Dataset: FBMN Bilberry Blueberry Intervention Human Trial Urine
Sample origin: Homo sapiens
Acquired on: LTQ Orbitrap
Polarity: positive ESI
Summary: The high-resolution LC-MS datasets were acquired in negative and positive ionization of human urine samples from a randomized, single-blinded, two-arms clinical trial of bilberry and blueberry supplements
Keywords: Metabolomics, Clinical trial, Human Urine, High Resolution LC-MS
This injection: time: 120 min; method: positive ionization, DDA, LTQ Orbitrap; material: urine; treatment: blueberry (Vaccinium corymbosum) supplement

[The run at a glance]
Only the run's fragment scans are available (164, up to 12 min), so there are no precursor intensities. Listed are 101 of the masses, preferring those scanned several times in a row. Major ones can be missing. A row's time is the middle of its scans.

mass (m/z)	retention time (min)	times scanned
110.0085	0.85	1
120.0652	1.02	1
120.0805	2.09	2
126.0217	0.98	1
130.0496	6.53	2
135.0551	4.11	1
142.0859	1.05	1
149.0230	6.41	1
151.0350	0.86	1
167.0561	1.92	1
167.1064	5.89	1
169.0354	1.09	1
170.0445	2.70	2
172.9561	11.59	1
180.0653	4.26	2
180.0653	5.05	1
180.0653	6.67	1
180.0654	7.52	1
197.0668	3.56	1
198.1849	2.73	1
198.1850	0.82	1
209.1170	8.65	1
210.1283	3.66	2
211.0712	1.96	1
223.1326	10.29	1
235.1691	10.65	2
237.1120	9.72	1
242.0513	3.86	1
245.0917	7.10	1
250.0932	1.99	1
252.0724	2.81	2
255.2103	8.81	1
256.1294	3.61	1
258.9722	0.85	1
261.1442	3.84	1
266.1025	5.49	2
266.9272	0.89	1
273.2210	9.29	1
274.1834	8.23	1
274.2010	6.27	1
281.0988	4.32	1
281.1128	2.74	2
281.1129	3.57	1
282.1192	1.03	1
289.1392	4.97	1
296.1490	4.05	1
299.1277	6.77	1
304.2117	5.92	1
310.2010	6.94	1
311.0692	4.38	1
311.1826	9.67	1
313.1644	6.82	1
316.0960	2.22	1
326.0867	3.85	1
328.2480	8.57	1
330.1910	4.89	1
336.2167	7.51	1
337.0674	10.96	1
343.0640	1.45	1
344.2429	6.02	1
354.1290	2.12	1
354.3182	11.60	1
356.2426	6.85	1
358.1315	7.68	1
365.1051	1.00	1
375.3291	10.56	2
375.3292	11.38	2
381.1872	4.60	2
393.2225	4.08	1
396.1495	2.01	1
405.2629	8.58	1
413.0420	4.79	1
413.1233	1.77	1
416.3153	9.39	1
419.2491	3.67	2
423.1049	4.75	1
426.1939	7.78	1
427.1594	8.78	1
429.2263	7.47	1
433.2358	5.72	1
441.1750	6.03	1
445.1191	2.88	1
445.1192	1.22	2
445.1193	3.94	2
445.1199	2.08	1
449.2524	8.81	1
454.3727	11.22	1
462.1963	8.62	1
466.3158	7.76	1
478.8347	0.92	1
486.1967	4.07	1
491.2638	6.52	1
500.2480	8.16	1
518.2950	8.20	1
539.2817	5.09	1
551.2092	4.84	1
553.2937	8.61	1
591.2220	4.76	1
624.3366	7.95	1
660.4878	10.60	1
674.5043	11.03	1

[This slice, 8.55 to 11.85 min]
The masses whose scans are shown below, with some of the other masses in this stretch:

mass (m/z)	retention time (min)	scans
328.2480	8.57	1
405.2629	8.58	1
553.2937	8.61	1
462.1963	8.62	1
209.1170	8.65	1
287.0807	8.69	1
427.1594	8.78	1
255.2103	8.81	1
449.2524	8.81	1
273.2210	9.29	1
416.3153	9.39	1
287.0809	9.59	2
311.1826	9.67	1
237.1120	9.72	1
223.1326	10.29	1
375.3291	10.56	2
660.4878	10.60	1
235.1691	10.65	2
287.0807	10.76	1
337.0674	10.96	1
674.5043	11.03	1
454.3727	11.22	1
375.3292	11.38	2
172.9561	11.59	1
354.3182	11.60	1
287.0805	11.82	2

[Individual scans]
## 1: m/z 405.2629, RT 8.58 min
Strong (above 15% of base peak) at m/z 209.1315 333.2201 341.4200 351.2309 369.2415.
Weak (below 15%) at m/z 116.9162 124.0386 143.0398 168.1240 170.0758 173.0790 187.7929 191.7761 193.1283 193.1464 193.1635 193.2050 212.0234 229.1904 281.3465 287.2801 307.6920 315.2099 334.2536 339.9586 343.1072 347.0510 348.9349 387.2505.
Ion C24H37O5+, likely [M+H]+ of C24H36O5; structure open. A better scan would help confirm this.
Fragment ions:
  m/z 369.2415 C24H33O3+ (2 H2O lost)
  m/z 351.2309 C24H31O2+ (3 H2O lost)
  m/z 333.2201 C24H29O+
  m/z 315.2099 C24H27+
  m/z 209.1315 C16H17+
Structure candidates for C24H36O5 [M+H]+, most likely first:
  7alpha,12alpha-dihydroxy-3-oxochol-4-en-24-oate, CC(CCC(=O)O)C1CCC2C3C(O)CC4=CC(=O)CCC4(C)C3CC(O)C12C (8%)
  CC(CCC(=O)O)C1CC(=O)C2=C3CCC4CC(O)CCC4(C)C3CC(O)C21C (5%)
  6beta,12alpha-Dihydroxy-3-oxochol-4-en-24-oic Acid, CC(CCC(=O)O)C1CCC2C3CC(O)C4=CC(=O)CCC4(C)C3CC(O)C12C (4%)
  none of these (83%)

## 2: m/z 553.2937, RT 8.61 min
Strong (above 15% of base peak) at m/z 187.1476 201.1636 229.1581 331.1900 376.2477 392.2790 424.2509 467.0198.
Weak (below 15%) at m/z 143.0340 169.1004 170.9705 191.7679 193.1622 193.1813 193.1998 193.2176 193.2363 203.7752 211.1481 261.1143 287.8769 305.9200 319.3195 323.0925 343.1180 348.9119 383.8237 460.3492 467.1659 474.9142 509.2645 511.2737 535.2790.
Ion formula probably C28H45N2O7S+.
Fragment ions:
  m/z 424.2509 C23H38NO4S+
  m/z 392.2790 C23H38NO4+
  m/z 376.2477 C22H34NO4+
  m/z 331.1900 C20H27O4+
  m/z 261.1143 C12H21O4S+
  m/z 229.1581 C16H21O+
  m/z 211.1481 C16H19+
  m/z 201.1636 C15H21+
  m/z 187.1476 C14H19+
  m/z 169.1004 C13H13+

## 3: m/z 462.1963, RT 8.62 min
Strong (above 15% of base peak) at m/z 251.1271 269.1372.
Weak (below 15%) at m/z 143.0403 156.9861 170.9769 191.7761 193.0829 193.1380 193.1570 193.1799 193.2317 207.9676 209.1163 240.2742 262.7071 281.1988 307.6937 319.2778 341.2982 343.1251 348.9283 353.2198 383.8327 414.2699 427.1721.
Ion C20H32NO11+, likely [M+NH4]+ of C20H28O11; structure open.
Fragment ions:
  m/z 343.1251 C15H21NO8+•
  m/z 269.1372 C14H21O5+
  m/z 251.1271 C14H19O4+
  m/z 209.1163 C12H17O3+

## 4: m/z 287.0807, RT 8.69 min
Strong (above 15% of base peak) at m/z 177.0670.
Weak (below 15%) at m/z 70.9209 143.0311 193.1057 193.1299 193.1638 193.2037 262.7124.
[M+H]+ of C9H20O6P2; best candidate, uncertain: CCC1(COP(C)(=O)OC)COP(C)(=O)OC1. A better scan would help confirm this.
Fragment ions:
  m/z 177.0670 C7H14O3P+
Structure candidates for C9H20O6P2 [M+H]+, most likely first:
  CCC1(COP(C)(=O)OC)COP(C)(=O)OC1 (66%)
  none of these (34%)

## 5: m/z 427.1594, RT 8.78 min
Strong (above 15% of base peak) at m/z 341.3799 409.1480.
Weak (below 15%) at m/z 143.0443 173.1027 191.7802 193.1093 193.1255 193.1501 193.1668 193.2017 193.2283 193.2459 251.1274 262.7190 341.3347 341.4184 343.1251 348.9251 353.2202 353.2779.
Ion formula probably C20H27O10+. Another ion of the same compound would help confirm this.
Fragment ions:
  m/z 409.1480 C20H25O9+ (H2O lost)
  m/z 251.1274 C14H19O4+

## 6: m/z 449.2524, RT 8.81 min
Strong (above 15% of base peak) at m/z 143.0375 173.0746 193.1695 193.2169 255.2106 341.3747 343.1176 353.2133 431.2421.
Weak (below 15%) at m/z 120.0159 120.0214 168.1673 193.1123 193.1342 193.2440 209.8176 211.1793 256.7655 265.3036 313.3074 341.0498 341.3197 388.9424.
Ion formula probably C25H37O7+. Some main peaks are unassigned, so the spectrum may be mixed.

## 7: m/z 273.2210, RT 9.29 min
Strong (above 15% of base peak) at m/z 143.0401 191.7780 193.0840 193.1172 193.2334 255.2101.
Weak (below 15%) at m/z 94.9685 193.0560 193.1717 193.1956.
Ion C19H29O+, likely [M+H]+ of C19H28O; structure open. Some main peaks are unassigned, so the spectrum may be mixed.

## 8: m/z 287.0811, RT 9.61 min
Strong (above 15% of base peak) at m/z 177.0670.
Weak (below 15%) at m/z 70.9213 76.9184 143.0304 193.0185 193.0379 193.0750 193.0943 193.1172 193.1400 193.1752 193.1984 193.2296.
Ion C9H21O6P2+, likely [M+H]+ of C9H20O6P2; structure open. A better scan would help confirm this.
Fragment ions:
  m/z 193.0379 C3H15O5P2+ (C6H6O lost)
  m/z 177.0670 C7H14O3P+
Structure candidates for C9H20O6P2 [M+H]+, most likely first:
  CCC1(COP(C)(=O)OC)COP(C)(=O)OC1 (24%)
  none of these (76%)

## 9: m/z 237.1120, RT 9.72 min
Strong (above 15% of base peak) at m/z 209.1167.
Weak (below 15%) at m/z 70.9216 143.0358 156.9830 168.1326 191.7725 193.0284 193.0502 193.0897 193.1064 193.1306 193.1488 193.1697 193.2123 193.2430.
Ion formula probably C13H17O4+.
Fragment ions:
  m/z 209.1167 C12H17O3+ (CO lost)

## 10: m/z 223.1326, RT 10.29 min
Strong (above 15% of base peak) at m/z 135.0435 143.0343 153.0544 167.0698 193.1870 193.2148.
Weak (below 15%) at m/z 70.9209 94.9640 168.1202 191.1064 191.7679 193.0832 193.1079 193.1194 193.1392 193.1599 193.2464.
Ion formula C13H19O3+; adduct and structure open. A better scan would help confirm this.
Fragment ions:
  m/z 191.1064 C12H15O2+ (CH4O lost)
  m/z 167.0698 C9H11O3+ (C4H8 lost)
  m/z 153.0544 C8H9O3+ (C5H10 lost)
  m/z 135.0435 C8H7O2+ (C5H12O lost)

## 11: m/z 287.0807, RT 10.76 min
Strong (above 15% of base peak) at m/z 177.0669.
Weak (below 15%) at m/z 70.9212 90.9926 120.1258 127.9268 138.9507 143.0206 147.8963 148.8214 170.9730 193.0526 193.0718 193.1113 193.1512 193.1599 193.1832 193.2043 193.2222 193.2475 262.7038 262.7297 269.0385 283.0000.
[M+H]+ of C9H20O6P2; best candidate, uncertain: CCC1(COP(C)(=O)OC)COP(C)(=O)OC1.
Fragment ions:
  m/z 177.0669 C7H14O3P+
Structure candidates for C9H20O6P2 [M+H]+, most likely first:
  CCC1(COP(C)(=O)OC)COP(C)(=O)OC1 (60%)
  none of these (40%)

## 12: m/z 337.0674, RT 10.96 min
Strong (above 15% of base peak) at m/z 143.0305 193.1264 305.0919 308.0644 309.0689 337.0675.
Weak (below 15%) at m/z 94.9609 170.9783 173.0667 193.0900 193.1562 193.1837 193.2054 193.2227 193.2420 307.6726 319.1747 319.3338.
Ion formula probably C23H13OS+. A better scan would help confirm this.

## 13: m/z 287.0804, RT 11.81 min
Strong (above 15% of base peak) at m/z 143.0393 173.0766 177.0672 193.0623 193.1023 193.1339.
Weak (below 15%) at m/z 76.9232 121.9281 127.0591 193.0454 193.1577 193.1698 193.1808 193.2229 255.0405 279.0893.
Ion formula probably C9H21O6P2+. A better scan would help confirm this.

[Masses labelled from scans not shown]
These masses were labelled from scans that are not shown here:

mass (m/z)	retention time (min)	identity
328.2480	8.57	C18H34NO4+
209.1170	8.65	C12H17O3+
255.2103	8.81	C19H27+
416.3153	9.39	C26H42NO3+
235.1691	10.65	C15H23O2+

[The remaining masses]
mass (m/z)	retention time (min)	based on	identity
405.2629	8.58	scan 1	probably C24H36O5 [M+H]+
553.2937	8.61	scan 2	tentatively C28H45N2O7S+
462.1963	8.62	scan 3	probably C20H28O11 [M+NH4]+
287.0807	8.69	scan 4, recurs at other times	tentatively CCC1(COP(C)(=O)OC)COP(C)(=O)OC1, C9H20O6P2 [M+H]+, usually a lab contaminant (perhaps background, or a peak's tail)
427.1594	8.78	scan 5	tentatively C20H27O10+
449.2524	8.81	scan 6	tentatively C25H37O7+ (the spectrum may be mixed)
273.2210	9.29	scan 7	probably C19H28O [M+H]+ (the spectrum may be mixed)
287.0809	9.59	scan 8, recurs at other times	probably C9H20O6P2 [M+H]+ (perhaps background, or a peak's tail)
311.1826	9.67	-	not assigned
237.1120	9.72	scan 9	tentatively C13H17O4+
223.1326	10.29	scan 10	probably C13H19O3+
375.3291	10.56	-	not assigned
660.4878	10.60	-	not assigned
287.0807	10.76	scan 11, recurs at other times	tentatively CCC1(COP(C)(=O)OC)COP(C)(=O)OC1, C9H20O6P2 [M+H]+, usually a lab contaminant (perhaps background, or a peak's tail)
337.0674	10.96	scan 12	tentatively C23H13OS+
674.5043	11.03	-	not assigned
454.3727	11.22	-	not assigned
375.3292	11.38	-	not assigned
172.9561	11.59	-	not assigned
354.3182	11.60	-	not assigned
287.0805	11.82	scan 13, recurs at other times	tentatively C9H21O6P2+ (perhaps background, or a peak's tail)